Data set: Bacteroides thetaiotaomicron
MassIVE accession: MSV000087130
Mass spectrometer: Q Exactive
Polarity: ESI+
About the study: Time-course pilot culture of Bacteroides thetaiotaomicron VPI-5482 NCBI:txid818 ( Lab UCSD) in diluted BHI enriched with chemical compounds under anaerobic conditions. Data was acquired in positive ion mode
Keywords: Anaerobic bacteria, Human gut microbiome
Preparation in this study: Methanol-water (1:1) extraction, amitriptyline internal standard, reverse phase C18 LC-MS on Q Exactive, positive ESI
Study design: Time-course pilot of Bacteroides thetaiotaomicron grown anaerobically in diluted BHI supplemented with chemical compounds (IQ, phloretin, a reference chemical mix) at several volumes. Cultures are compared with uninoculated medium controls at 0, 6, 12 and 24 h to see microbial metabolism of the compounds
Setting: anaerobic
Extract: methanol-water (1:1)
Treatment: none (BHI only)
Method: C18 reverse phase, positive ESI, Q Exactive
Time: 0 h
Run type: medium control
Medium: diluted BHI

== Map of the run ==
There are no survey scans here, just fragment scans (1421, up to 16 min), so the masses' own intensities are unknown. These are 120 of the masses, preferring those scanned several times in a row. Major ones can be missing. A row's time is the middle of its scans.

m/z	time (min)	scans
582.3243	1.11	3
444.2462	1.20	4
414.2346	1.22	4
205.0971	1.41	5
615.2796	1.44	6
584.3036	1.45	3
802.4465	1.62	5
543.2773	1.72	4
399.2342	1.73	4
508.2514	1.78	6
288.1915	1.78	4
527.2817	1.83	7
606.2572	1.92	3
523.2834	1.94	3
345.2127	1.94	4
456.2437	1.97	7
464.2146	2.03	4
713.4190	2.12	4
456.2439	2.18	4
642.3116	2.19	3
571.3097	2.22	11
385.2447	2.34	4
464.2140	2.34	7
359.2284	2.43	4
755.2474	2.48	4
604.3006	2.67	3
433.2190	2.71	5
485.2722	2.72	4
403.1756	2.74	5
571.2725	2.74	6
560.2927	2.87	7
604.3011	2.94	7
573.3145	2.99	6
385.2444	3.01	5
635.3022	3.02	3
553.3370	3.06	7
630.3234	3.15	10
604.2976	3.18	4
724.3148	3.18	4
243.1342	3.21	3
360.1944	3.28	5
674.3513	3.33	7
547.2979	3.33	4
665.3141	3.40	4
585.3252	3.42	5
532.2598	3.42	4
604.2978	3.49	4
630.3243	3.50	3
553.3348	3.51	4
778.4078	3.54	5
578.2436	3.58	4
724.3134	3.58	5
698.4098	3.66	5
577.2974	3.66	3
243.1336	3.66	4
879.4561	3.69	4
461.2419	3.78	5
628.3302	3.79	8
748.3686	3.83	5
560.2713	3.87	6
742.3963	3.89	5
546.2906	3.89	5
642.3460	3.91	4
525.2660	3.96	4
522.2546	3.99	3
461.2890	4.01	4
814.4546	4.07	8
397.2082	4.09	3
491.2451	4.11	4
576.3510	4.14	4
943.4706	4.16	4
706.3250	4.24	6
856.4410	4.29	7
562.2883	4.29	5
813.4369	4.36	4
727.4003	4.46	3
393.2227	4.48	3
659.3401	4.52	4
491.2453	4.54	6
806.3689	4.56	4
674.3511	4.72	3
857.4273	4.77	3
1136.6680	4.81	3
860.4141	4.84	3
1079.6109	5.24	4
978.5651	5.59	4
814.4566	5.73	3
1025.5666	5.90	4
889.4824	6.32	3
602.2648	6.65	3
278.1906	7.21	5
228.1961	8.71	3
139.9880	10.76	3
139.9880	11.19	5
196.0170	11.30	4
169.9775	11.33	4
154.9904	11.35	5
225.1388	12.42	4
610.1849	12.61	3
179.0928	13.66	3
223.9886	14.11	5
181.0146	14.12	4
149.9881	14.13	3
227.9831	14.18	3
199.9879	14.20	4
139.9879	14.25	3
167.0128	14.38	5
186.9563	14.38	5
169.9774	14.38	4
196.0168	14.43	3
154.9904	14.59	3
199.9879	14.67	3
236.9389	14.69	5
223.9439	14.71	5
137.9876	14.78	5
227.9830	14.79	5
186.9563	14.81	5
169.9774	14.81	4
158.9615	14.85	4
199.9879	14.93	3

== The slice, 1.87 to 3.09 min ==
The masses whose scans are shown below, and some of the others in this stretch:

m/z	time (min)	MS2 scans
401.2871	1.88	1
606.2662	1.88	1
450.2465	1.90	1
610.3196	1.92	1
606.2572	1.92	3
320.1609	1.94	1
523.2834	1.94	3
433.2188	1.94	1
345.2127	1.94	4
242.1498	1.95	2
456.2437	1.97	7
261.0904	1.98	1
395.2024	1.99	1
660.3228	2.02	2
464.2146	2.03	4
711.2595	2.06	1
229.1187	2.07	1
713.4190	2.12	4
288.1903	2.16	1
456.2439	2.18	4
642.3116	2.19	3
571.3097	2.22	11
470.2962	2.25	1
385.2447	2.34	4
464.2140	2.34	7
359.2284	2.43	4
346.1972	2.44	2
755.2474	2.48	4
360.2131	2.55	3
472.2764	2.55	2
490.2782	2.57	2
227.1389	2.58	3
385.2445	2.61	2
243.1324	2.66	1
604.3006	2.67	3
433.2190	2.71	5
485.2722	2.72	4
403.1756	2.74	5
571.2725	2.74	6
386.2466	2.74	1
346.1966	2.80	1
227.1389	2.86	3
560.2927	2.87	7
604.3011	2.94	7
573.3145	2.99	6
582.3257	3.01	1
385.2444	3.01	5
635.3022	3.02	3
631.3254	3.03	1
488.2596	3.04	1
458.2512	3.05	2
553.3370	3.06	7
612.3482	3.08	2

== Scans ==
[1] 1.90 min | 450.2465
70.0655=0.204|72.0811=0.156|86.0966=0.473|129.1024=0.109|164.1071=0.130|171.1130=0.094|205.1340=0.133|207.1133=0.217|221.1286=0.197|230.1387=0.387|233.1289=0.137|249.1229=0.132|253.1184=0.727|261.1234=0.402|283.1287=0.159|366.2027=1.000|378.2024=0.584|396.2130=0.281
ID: Probably not a sample metabolite as such: magnesium adduct ion, MgC18H39N4O5Cl+.

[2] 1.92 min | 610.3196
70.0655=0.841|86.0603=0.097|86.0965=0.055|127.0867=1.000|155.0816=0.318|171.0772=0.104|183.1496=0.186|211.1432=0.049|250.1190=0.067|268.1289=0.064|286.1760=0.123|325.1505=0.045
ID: The ion is C27H44N7O9+. Class: Polypeptides.
Fragment ions:
  m/z 70.0655 C4H8N+
  m/z 86.0603 C4H8NO+
  m/z 86.0965 C5H12N+
  m/z 127.0867 C6H11N2O+
  m/z 155.0816 C7H11N2O2+
  m/z 171.0772 C7H11N2O3+
  m/z 183.1496 C10H19N2O+
  m/z 250.1190 C12H16N3O3+
  m/z 268.1289 C12H18N3O4+
  m/z 286.1760 C13H24N3O4+

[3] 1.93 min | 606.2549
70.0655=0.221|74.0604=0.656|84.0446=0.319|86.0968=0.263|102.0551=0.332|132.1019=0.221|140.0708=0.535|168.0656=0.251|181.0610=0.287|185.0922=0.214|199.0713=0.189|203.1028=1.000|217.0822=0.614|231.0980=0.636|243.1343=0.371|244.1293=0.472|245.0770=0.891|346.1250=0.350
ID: Fragments with one fitting formula: 140.0708 C7H10NO2+, 102.0551 C4H8NO2+, 86.0968 C5H12N+, 84.0446 C4H6NO+, 74.0604 C3H8NO+, 70.0655 C4H8N+. Commonly read as 86.0968 (leucine or isoleucine immonium), 84.0446 (glutamate or glutamine fragment), 70.0655 (proline immonium), though other structures fit.

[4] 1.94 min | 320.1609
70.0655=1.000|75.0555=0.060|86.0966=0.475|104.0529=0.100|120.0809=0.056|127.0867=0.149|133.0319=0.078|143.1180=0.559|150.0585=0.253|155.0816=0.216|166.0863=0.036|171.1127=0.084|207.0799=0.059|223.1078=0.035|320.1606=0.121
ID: Ion C16H22N3O4+, likely [M+H]+ of C16H21N3O4; structure open.
Fragment ions:
  m/z 70.0655 C4H8N+
  m/z 75.0555 C2H7N2O+
  m/z 86.0966 C5H12N+
  m/z 120.0809 C8H10N+
  m/z 127.0867 C6H11N2O+ loss of C10H11NO3
  m/z 143.1180 C7H15N2O+ loss of C9H7NO3
  m/z 155.0816 C7H11N2O2+ loss of C9H11NO2
  m/z 171.1127 C8H15N2O2+ loss of C8H7NO2
  m/z 207.0799 C15H11O+
  m/z 320.1606 C16H22N3O4+ (precursor)
Structure candidates for C16H21N3O4 [M+H]+, most likely first:
  Pro-Gly-Phe, O=C(CNC(=O)C1CCCN1)NC(Cc1ccccc1)C(=O)O: 14%
  Phe-Pro-Gly, NC(Cc1ccccc1)C(=O)N1CCCC1C(=O)NCC(=O)O: 8%
  Gly-Pro-Phe, NCC(=O)N1CCCC1C(=O)NC(Cc1ccccc1)C(=O)O: 6%
  none of these: 72%

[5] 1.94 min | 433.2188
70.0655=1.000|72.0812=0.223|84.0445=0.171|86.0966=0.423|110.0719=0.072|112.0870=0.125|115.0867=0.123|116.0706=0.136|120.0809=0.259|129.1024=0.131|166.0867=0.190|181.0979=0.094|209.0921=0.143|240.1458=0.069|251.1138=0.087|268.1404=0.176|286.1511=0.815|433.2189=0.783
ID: Ion C20H29N6O5+, likely [M+H]+ of C20H28N6O5; structure open.
Fragment ions:
  m/z 70.0655 C4H8N+
  m/z 72.0812 C4H10N+
  m/z 84.0445 C4H6NO+
  m/z 86.0966 C5H12N+
  m/z 110.0719 C5H8N3+
  m/z 112.0870 C5H10N3+
  m/z 115.0867 C5H11N2O+
  m/z 116.0706 C5H10NO2+
  m/z 120.0809 C8H10N+
  m/z 129.1024 C6H13N2O+
  m/z 166.0867 C9H12NO2+
  m/z 181.0979 C9H13N2O2+
  m/z 209.0921 C10H13N2O3+
  m/z 240.1458 C10H18N5O2+ loss of C10H11NO3
  m/z 251.1138 C11H15N4O3+ loss of C9H14N2O2
  m/z 268.1404 C11H18N5O3+ loss of C9H11NO2
  m/z 286.1511 C11H20N5O4+ loss of C9H9NO
  m/z 433.2189 C20H29N6O5+ (precursor)
Structure candidates, most likely first:
  N=C(N)NCCCC(NC(=O)C1CCC(=O)N1)C(=O)NC(Cc1ccccc1)C(=O)O as [M+H]+ (in silico): 16%
  Glu-Arg-Phe, NC(N)=NCCCC(NC(=O)C(N)CCC(=O)O)C(=O)NC(Cc1ccccc1)C(=O)O as [M+H-H2O]+: 5%
  none of these: 79%

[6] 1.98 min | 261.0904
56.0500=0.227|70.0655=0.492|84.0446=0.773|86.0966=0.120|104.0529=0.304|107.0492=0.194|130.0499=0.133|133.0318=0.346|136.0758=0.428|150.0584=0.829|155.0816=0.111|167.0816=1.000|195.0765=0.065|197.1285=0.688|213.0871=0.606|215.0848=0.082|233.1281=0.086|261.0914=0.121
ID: [M+H]+ of C10H16N2O4S. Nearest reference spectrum PyroGlu-Met, C1(=O)CCC(C(=O)NC(CCSC)C(=O)O)N1; the fit is partial, so an isomer is as likely.
Fragment ions:
  m/z 84.0446 C4H6NO+ loss of C6H11NO3S
  m/z 86.0966 C5H12N+ loss of C5H5NO4S
  m/z 104.0529 C4H10NS+ loss of C6H7NO4
  m/z 130.0499 C5H8NO3+ loss of C5H9NOS
  m/z 133.0318 C5H9O2S+ loss of C5H8N2O2
  m/z 150.0584 C5H12NO2S+ loss of C5H5NO2
  m/z 167.0816 C8H11N2O2+ loss of C2H6O2S
  m/z 195.0765 C9H11N2O3+
  m/z 213.0871 C9H13N2O4+ loss of CH4S
  m/z 215.0848 C9H15N2O2S+ loss of CH2O2
  m/z 261.0914 C10H17N2O4S+ (precursor)

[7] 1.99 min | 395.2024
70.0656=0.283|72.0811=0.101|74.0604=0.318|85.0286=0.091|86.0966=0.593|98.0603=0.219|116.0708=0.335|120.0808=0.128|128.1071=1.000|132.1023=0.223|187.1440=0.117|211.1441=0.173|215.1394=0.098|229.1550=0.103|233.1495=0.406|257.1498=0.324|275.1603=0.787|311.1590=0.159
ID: Ion formula probably C16H31N2O9+.
Fragment ions:
  m/z 70.0656 C4H8N+
  m/z 72.0811 C4H10N+
  m/z 74.0604 C3H8NO+
  m/z 85.0286 C4H5O2+
  m/z 86.0966 C5H12N+
  m/z 98.0603 C5H8NO+
  m/z 116.0708 C5H10NO2+
  m/z 120.0808 C8H10N+
  m/z 128.1071 C7H14NO+
  m/z 132.1023 C6H14NO2+
  m/z 187.1440 C9H19N2O2+
  m/z 211.1441 C11H19N2O2+ loss of C5H12O7
  m/z 215.1394 C10H19N2O3+ loss of C6H12O6
  m/z 229.1550 C11H21N2O3+ loss of C5H10O6
  m/z 233.1495 C10H21N2O4+ loss of C6H10O5
  m/z 257.1498 C12H21N2O4+ loss of C4H10O5
  m/z 275.1603 C12H23N2O5+ loss of C4H8O4
  m/z 311.1590 C15H23N2O5+

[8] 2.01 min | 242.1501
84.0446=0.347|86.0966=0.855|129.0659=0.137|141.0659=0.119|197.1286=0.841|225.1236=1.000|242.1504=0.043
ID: Tentatively CC(C)CC1NC(=O)C(CCC(N)=O)NC1=O or a related isomer (C11H19N3O3, [M+H]+).
Fragment ions:
  m/z 84.0446 C4H6NO+ loss of C7H14N2O2
  m/z 86.0966 C5H12N+ loss of C6H8N2O3
  m/z 129.0659 C5H9N2O2+ loss of C6H11NO
  m/z 141.0659 C6H9N2O2+ loss of C5H11NO
  m/z 197.1286 C10H17N2O2+ loss of CH3NO
  m/z 225.1236 C11H17N2O3+ loss of NH3
  m/z 242.1504 C11H20N3O3+ (precursor)

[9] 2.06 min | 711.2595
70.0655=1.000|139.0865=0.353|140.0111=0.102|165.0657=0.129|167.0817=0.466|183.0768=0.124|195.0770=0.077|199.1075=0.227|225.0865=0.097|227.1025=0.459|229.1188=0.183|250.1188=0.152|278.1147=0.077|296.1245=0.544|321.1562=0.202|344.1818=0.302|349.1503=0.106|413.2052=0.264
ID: Fragments with one fitting formula: 167.0817 C8H11N2O2+, 70.0655 C4H8N+. Commonly read as 70.0655 (proline immonium), though other structures fit.

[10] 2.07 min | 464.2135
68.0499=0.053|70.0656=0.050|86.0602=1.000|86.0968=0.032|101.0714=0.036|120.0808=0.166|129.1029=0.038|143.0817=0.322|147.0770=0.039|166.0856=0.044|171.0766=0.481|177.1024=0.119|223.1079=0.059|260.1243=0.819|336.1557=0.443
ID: Ion C21H30N5O7+, likely [M+H]+ of C21H29N5O7; structure open.
Fragment ions:
  m/z 68.0499 C4H6N+
  m/z 70.0656 C4H8N+
  m/z 86.0602 C4H8NO+
  m/z 120.0808 C8H10N+
  m/z 143.0817 C6H11N2O2+
  m/z 166.0856 C9H12NO2+
  m/z 171.0766 C7H11N2O3+
  m/z 177.1024 C10H13N2O+
  m/z 223.1079 C11H15N2O3+
  m/z 260.1243 C10H18N3O5+
  m/z 336.1557 C16H22N3O5+ loss of C5H8N2O2
Structure candidates for C21H29N5O7 [M+H]+, most likely first:
  CC(NC(=O)CNC(=O)C1CC(O)CN1C(=O)C(Cc1ccccc1)NC(=O)CN)C(=O)O (in silico): 22%
  none of these: 78%

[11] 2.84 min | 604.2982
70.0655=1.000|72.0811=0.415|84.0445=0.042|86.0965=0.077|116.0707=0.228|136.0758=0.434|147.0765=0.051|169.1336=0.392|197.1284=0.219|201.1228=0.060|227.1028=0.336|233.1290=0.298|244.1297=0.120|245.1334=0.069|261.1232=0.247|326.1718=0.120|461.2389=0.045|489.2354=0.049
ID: [M+H]+ of C29H41N5O9; probably beta-casochemotide-1, CC(C)C(NC(=O)C1CCCN1C(=O)C(N)Cc1ccc(O)cc1)C(=O)NC(CCC(=O)O)C(=O)N1CCCC1C(=O)O or a near isomer.
Fragment ions:
  m/z 70.0655 C4H8N+
  m/z 72.0811 C4H10N+
  m/z 84.0445 C4H6NO+
  m/z 86.0965 C5H12N+
  m/z 116.0707 C5H10NO2+
  m/z 136.0758 C8H10NO+
  m/z 147.0765 C5H11N2O3+
  m/z 169.1336 C9H17N2O+
  m/z 197.1284 C10H17N2O2+
  m/z 201.1228 C9H17N2O3+
  m/z 227.1028 C10H15N2O4+
  m/z 233.1290 C13H17N2O2+
  m/z 244.1297 C10H18N3O4+
  m/z 245.1334 C19H17+
  m/z 261.1232 C14H17N2O3+
  m/z 326.1718 C15H24N3O5+
  m/z 461.2389 C23H33N4O6+ loss of C6H9NO3
  m/z 489.2354 C24H33N4O7+ loss of C5H9NO2

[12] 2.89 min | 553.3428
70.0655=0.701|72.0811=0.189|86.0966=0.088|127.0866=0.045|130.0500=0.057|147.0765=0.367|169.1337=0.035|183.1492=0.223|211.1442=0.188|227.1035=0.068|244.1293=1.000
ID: Fragments with one fitting formula: 147.0765 C5H11N2O3+, 130.0500 C5H8NO3+, 86.0966 C5H12N+, 72.0811 C4H10N+, 70.0655 C4H8N+. Commonly read as 70.0655 (proline immonium), though other structures fit. Tentative formulas, best first: C28H49N4O5S+, score 0.15.

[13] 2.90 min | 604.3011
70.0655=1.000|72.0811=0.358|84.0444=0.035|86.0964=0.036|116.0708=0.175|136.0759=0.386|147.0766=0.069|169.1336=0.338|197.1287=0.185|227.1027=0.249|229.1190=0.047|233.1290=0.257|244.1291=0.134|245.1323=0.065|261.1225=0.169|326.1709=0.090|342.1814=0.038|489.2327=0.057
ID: [M+H]+ of C29H41N5O9; probably beta-casochemotide-1, CC(C)C(NC(=O)C1CCCN1C(=O)C(N)Cc1ccc(O)cc1)C(=O)NC(CCC(=O)O)C(=O)N1CCCC1C(=O)O or a near isomer.
Fragment ions:
  m/z 70.0655 C4H8N+
  m/z 72.0811 C4H10N+
  m/z 116.0708 C5H10NO2+
  m/z 136.0759 C8H10NO+
  m/z 147.0766 C5H11N2O3+
  m/z 169.1336 C9H17N2O+
  m/z 197.1287 C10H17N2O2+
  m/z 227.1027 C10H15N2O4+
  m/z 229.1190 C10H17N2O4+
  m/z 233.1290 C13H17N2O2+
  m/z 244.1291 C10H18N3O4+
  m/z 326.1709 C15H24N3O5+
  m/z 489.2327 C24H33N4O7+ loss of C5H9NO2

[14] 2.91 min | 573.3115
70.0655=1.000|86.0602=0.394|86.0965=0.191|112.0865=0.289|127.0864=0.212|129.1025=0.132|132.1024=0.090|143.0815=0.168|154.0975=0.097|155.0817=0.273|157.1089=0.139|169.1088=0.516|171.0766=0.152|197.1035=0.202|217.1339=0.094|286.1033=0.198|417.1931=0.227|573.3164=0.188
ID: Tentatively NC(N)=NCCCC(N)C(=O)NCC(=O)N1CCCC1C(=O)NC(Cc1ccccc1)C(=O)N1CCCC1C(=O)O or a related isomer (C27H40N8O6, [M+H]+). This scan alone may not settle the call.
Fragment ions:
  m/z 70.0655 C4H8N+
  m/z 86.0602 C4H8NO+
  m/z 86.0965 C5H12N+
  m/z 112.0865 C5H10N3+
  m/z 127.0864 C6H11N2O+
  m/z 129.1025 C6H13N2O+
  m/z 132.1024 C6H14NO2+
  m/z 143.0815 C6H11N2O2+
  m/z 154.0975 C7H12N3O+
  m/z 155.0817 C7H11N2O2+
  m/z 157.1089 C6H13N4O+
  m/z 169.1088 C7H13N4O+
  m/z 171.0766 C7H11N2O3+
  m/z 197.1035 C8H13N4O2+
  m/z 217.1339 C13H17N2O+
  m/z 286.1033 C11H16N3O6+
  m/z 417.1931 C24H25N4O3+
  m/z 573.3164 C27H41N8O6+ (precursor)
Structure candidates for C27H40N8O6 [M+H]+, most likely first:
  NC(N)=NCCCC(N)C(=O)NCC(=O)N1CCCC1C(=O)NC(Cc1ccccc1)C(=O)N1CCCC1C(=O)O: 30%
  none of these: 70%

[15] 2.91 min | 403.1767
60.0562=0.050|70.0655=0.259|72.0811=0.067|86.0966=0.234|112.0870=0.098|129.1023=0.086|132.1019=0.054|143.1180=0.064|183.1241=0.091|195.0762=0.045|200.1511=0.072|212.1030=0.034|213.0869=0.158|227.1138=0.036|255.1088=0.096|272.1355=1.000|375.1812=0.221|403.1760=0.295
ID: Ion formula probably C15H27N6O5S+.
Fragment ions:
  m/z 70.0655 C4H8N+
  m/z 72.0811 C4H10N+
  m/z 86.0966 C5H12N+
  m/z 112.0870 C5H10N3+
  m/z 129.1023 C6H13N2O+
  m/z 132.1019 C6H14NO2+
  m/z 143.1180 C7H15N2O+
  m/z 183.1241 C8H15N4O+
  m/z 195.0762 C9H11N2O3+
  m/z 200.1511 C8H18N5O+
  m/z 213.0869 C9H13N2O4+ loss of C6H14N4OS
  m/z 255.1088 C10H15N4O4+ loss of C5H12N2OS
  m/z 272.1355 C10H18N5O4+ loss of C5H9NOS
  m/z 375.1812 C14H27N6O4S+ loss of CO
  m/z 403.1760 C15H27N6O5S+ (precursor)
Structure candidates for C15H28N6O6S [M+H-H2O]+, most likely first:
  Arg-Asp-Met, CSCCC(NC(=O)C(CC(=O)O)NC(=O)C(N)CCCN=C(N)N)C(=O)O: 47%
  none of these: 53%

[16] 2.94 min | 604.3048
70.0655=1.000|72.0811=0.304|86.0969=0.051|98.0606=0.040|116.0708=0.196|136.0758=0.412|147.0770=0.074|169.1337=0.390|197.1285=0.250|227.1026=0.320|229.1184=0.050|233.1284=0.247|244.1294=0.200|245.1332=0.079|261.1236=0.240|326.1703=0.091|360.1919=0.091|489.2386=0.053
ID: Ion C26H43N7NaO8+, likely [M+Na]+ of C26H43N7O8; structure open. This ion alone may not settle the call.
Fragment ions:
  m/z 70.0655 C4H8N+
  m/z 72.0811 C4H10N+
  m/z 86.0969 C5H12N+
  m/z 116.0708 C5H10NO2+
  m/z 136.0758 C8H10NO+
  m/z 147.0770 C5H11N2O3+
  m/z 169.1337 C9H17N2O+
  m/z 197.1285 C10H17N2O2+
  m/z 233.1284 C13H17N2O2+
  m/z 261.1236 C14H17N2O3+

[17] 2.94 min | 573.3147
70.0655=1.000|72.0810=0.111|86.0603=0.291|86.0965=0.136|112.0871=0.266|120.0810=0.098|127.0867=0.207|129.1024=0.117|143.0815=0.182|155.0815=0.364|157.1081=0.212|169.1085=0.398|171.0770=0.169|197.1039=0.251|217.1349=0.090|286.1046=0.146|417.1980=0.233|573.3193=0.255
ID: Tentatively NC(N)=NCCCC(N)C(=O)NCC(=O)N1CCCC1C(=O)NC(Cc1ccccc1)C(=O)N1CCCC1C(=O)O or a related isomer (C27H40N8O6, [M+H]+).
Fragment ions:
  m/z 70.0655 C4H8N+
  m/z 72.0810 C4H10N+
  m/z 86.0603 C4H8NO+
  m/z 86.0965 C5H12N+
  m/z 112.0871 C5H10N3+
  m/z 120.0810 C8H10N+
  m/z 127.0867 C6H11N2O+
  m/z 129.1024 C6H13N2O+
  m/z 143.0815 C6H11N2O2+
  m/z 155.0815 C7H11N2O2+
  m/z 157.1081 C6H13N4O+
  m/z 169.1085 C7H13N4O+
  m/z 171.0770 C7H11N2O3+
  m/z 197.1039 C8H13N4O2+
  m/z 417.1980 C18H25N8O4+ loss of C9H16O2
  m/z 573.3193 C27H41N8O6+ (precursor)
Structure candidates for C27H40N8O6 [M+H]+, most likely first:
  NC(N)=NCCCC(N)C(=O)NCC(=O)N1CCCC1C(=O)NC(Cc1ccccc1)C(=O)N1CCCC1C(=O)O: 42%
  none of these: 58%

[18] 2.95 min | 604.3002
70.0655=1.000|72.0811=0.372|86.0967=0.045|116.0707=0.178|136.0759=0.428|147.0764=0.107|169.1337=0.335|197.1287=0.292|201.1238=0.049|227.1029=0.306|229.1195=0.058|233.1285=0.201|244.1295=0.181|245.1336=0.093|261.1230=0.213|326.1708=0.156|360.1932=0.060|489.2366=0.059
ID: Tentatively beta-casochemotide-1, CC(C)C(NC(=O)C1CCCN1C(=O)C(N)Cc1ccc(O)cc1)C(=O)NC(CCC(=O)O)C(=O)N1CCCC1C(=O)O or a related isomer (C29H41N5O9, [M+H]+). Class: Polypeptides. This scan alone may not settle the call.
Fragment ions:
  m/z 70.0655 C4H8N+
  m/z 72.0811 C4H10N+
  m/z 86.0967 C5H12N+
  m/z 116.0707 C5H10NO2+
  m/z 136.0759 C8H10NO+
  m/z 147.0764 C5H11N2O3+
  m/z 169.1337 C9H17N2O+
  m/z 197.1287 C10H17N2O2+
  m/z 201.1238 C9H17N2O3+
  m/z 227.1029 C10H15N2O4+
  m/z 229.1195 C10H17N2O4+
  m/z 233.1285 C13H17N2O2+
  m/z 244.1295 C10H18N3O4+
  m/z 245.1336 C19H17+
  m/z 261.1230 C14H17N2O3+
  m/z 326.1708 C15H24N3O5+

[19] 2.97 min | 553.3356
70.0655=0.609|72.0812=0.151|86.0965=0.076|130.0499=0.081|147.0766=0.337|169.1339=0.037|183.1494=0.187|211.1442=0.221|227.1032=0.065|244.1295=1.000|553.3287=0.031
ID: Tentatively CC(C)CC(N)C(=O)N1CCCC1C(=O)NC(C(=O)N1CCCC1C(=O)NC(CCC(N)=O)C(=O)O)C(C)C or a related isomer (C26H44N6O7, [M+H]+).
Fragment ions:
  m/z 70.0655 C4H8N+
  m/z 72.0812 C4H10N+
  m/z 86.0965 C5H12N+
  m/z 130.0499 C5H8NO3+
  m/z 147.0766 C5H11N2O3+
  m/z 183.1494 C10H19N2O+
  m/z 211.1442 C11H19N2O2+
  m/z 244.1295 C10H18N3O4+
  m/z 553.3287 C26H45N6O7+ (precursor)

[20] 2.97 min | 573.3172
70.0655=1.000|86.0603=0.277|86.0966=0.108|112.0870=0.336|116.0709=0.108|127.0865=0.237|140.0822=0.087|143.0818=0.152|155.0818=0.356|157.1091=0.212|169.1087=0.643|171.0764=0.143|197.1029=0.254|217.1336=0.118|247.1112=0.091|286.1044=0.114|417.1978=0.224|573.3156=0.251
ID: Tentatively NC(N)=NCCCC(N)C(=O)NCC(=O)N1CCCC1C(=O)NC(Cc1ccccc1)C(=O)N1CCCC1C(=O)O or a related isomer (C27H40N8O6, [M+H]+).
Fragment ions:
  m/z 70.0655 C4H8N+
  m/z 86.0603 C4H8NO+
  m/z 86.0966 C5H12N+
  m/z 112.0870 C5H10N3+
  m/z 116.0709 C5H10NO2+
  m/z 127.0865 C6H11N2O+
  m/z 140.0822 C6H10N3O+
  m/z 143.0818 C6H11N2O2+
  m/z 155.0818 C7H11N2O2+
  m/z 157.1091 C6H13N4O+
  m/z 169.1087 C7H13N4O+
  m/z 171.0764 C7H11N2O3+
  m/z 217.1336 C13H17N2O+
  m/z 417.1978 C18H25N8O4+ loss of C9H16O2
  m/z 573.3156 C27H41N8O6+ (precursor)
Structure candidates for C27H40N8O6 [M+H]+, most likely first:
  NC(N)=NCCCC(N)C(=O)NCC(=O)N1CCCC1C(=O)NC(Cc1ccccc1)C(=O)N1CCCC1C(=O)O: 42%
  none of these: 58%

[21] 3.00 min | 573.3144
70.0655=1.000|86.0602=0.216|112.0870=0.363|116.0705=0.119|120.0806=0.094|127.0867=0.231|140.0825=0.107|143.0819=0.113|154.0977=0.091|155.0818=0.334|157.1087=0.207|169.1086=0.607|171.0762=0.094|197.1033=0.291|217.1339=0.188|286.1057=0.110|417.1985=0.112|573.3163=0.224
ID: Tentatively NC(N)=NCCCC(N)C(=O)NCC(=O)N1CCCC1C(=O)NC(Cc1ccccc1)C(=O)N1CCCC1C(=O)O or a related isomer (C27H40N8O6, [M+H]+).
Fragment ions:
  m/z 70.0655 C4H8N+
  m/z 86.0602 C4H8NO+
  m/z 112.0870 C5H10N3+
  m/z 116.0705 C5H10NO2+
  m/z 120.0806 C8H10N+
  m/z 127.0867 C6H11N2O+
  m/z 140.0825 C6H10N3O+
  m/z 143.0819 C6H11N2O2+
  m/z 154.0977 C7H12N3O+
  m/z 155.0818 C7H11N2O2+
  m/z 157.1087 C6H13N4O+
  m/z 169.1086 C7H13N4O+
  m/z 171.0762 C7H11N2O3+
  m/z 197.1033 C8H13N4O2+
  m/z 217.1339 C13H17N2O+
  m/z 286.1057 C12H12N7O2+
  m/z 417.1985 C18H25N8O4+ loss of C9H16O2
  m/z 573.3163 C27H41N8O6+ (precursor)
Structure candidates for C27H40N8O6 [M+H]+, most likely first:
  NC(N)=NCCCC(N)C(=O)NCC(=O)N1CCCC1C(=O)NC(Cc1ccccc1)C(=O)N1CCCC1C(=O)O: 42%
  none of these: 58%

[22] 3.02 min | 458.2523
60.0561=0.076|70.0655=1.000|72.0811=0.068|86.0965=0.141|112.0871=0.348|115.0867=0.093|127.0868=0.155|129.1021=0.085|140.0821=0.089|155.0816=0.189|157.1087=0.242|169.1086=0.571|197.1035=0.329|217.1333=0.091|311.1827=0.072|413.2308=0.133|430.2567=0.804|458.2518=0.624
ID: Ion formula probably C22H32N7O4+.
Fragment ions:
  m/z 70.0655 C4H8N+
  m/z 72.0811 C4H10N+
  m/z 86.0965 C5H12N+
  m/z 112.0871 C5H10N3+
  m/z 115.0867 C5H11N2O+
  m/z 127.0868 C6H11N2O+
  m/z 129.1021 C6H13N2O+
  m/z 140.0821 C6H10N3O+
  m/z 155.0816 C7H11N2O2+
  m/z 157.1087 C6H13N4O+
  m/z 169.1086 C7H13N4O+
  m/z 197.1035 C8H13N4O2+
  m/z 217.1333 C13H17N2O+
  m/z 311.1827 C13H23N6O3+ loss of C9H9NO
  m/z 413.2308 C21H29N6O3+ loss of CH3NO
  m/z 430.2567 C21H32N7O3+ loss of CO
  m/z 458.2518 C22H32N7O4+ (precursor)
Structure candidates for C22H31N7O4 [M+H]+, most likely first:
  N=C(N)NCCCC1NC(=O)CNC(=O)C2CCCN2C(=O)C(Cc2ccccc2)NC1=O (in silico): 8%
  N=C(N)NCCCC1NC(=O)C(Cc2ccccc2)NC(=O)C2CCCN2C(=O)CNC1=O (in silico): 4%
  none of these: 88%

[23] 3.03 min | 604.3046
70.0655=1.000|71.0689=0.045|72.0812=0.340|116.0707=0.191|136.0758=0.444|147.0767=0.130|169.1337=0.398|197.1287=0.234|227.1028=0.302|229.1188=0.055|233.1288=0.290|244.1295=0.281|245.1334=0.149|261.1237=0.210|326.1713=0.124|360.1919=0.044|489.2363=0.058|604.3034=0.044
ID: Ion C26H43N7NaO8+, likely [M+Na]+ of C26H43N7O8; structure open. This ion alone may not settle the call.
Fragment ions:
  m/z 70.0655 C4H8N+
  m/z 72.0812 C4H10N+
  m/z 116.0707 C5H10NO2+
  m/z 136.0758 C8H10NO+
  m/z 147.0767 C5H11N2O3+
  m/z 169.1337 C9H17N2O+
  m/z 197.1287 C10H17N2O2+
  m/z 233.1288 C13H17N2O2+
  m/z 261.1237 C14H17N2O3+
  m/z 489.2363 C24H33N4O7+
  m/z 604.3034 C26H43N7NaO8+ (precursor)

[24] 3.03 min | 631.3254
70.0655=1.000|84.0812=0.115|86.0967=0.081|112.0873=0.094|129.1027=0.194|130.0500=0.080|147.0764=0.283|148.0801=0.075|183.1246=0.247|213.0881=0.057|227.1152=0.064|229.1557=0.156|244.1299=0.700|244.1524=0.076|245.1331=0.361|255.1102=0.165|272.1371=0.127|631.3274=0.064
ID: Ion C26H47N8O8S+, likely [M+H]+ of C26H46N8O8S; structure open. This scan alone may not settle the call.
Fragment ions:
  m/z 70.0655 C4H8N+
  m/z 84.0812 C5H10N+
  m/z 86.0967 C5H12N+
  m/z 112.0873 C5H10N3+
  m/z 129.1027 C6H13N2O+
  m/z 130.0500 C5H8NO3+
  m/z 147.0764 C5H11N2O3+
  m/z 183.1246 C8H15N4O+
  m/z 229.1557 C11H21N2O3+
  m/z 244.1524 C8H18N7O2+
  m/z 631.3274 C26H47N8O8S+ (precursor)

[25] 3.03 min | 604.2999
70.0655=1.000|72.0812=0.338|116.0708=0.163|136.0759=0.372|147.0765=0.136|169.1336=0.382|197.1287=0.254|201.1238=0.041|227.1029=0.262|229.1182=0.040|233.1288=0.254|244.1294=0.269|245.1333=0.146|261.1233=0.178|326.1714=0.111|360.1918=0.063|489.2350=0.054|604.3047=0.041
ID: Tentatively beta-casochemotide-1, CC(C)C(NC(=O)C1CCCN1C(=O)C(N)Cc1ccc(O)cc1)C(=O)NC(CCC(=O)O)C(=O)N1CCCC1C(=O)O or a related isomer (C29H41N5O9, [M+H]+). This scan alone may not settle the call.
Fragment ions:
  m/z 70.0655 C4H8N+
  m/z 72.0812 C4H10N+
  m/z 116.0708 C5H10NO2+
  m/z 136.0759 C8H10NO+
  m/z 147.0765 C5H11N2O3+
  m/z 169.1336 C9H17N2O+
  m/z 197.1287 C10H17N2O2+
  m/z 201.1238 C9H17N2O3+
  m/z 227.1029 C10H15N2O4+
  m/z 233.1288 C13H17N2O2+
  m/z 244.1294 C10H18N3O4+
  m/z 245.1333 C19H17+
  m/z 261.1233 C14H17N2O3+
  m/z 326.1714 C15H24N3O5+
  m/z 360.1918 C19H26N3O4+
  m/z 489.2350 C24H33N4O7+ loss of C5H9NO2
  m/z 604.3047 C29H42N5O9+ (precursor)

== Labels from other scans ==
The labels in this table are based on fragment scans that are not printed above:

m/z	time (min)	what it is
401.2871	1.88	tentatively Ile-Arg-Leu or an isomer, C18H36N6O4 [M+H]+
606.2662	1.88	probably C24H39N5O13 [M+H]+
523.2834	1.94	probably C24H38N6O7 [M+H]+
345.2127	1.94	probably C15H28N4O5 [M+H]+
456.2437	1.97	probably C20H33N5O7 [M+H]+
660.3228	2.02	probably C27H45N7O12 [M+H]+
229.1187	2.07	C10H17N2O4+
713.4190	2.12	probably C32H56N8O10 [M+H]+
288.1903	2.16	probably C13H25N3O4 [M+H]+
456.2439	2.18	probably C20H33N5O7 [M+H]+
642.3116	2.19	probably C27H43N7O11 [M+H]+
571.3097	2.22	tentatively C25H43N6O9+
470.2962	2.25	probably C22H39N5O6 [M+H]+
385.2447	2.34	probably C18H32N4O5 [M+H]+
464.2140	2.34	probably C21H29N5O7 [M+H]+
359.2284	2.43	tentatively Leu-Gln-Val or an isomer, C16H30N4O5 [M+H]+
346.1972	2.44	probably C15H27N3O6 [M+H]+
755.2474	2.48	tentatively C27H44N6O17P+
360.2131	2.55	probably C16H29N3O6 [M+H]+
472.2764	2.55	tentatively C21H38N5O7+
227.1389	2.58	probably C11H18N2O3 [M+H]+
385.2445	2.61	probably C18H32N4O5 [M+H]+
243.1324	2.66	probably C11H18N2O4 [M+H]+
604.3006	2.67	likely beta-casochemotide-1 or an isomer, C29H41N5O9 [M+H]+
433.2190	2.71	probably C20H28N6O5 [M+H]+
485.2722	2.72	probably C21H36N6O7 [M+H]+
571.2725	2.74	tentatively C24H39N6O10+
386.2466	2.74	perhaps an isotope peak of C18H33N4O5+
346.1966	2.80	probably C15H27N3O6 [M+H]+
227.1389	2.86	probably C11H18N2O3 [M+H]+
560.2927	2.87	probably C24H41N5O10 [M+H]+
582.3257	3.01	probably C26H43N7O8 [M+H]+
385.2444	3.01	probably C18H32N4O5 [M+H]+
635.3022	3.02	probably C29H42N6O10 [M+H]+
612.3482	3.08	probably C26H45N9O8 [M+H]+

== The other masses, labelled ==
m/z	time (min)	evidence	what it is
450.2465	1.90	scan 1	probably a magnesium adduct ion
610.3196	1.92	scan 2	C27H44N7O9+
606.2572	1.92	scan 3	unknown
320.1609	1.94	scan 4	probably C16H21N3O4 [M+H]+
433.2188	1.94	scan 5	probably C20H28N6O5 [M+H]+
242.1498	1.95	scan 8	tentatively CC(C)CC1NC(=O)C(CCC(N)=O)NC1=O or an isomer, C11H19N3O3 [M+H]+
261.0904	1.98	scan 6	tentatively PyroGlu-Met or an isomer, C10H16N2O4S [M+H]+
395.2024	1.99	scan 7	tentatively C16H31N2O9+
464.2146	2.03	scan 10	probably C21H29N5O7 [M+H]+
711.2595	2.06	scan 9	unknown
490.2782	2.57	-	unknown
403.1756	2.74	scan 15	tentatively C15H27N6O5S+
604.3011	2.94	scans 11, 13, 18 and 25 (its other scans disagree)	likely beta-casochemotide-1 or an isomer, C29H41N5O9 [M+H]+
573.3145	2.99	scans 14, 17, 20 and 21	tentatively NC(N)=NCCCC(N)C(=O)NCC(=O)N1CCCC1C(=O)NC(Cc1ccccc1)C(=O)N1CCCC1C(=O)O or an isomer, C27H40N8O6 [M+H]+
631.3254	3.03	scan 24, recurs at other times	probably C26H46N8O8S [M+H]+ (perhaps background, or a peak's tail)
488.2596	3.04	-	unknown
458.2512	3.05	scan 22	tentatively C22H32N7O4+
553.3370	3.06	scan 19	tentatively CC(C)CC(N)C(=O)N1CCCC1C(=O)NC(C(=O)N1CCCC1C(=O)NC(CCC(N)=O)C(=O)O)C(C)C or an isomer, C26H44N6O7 [M+H]+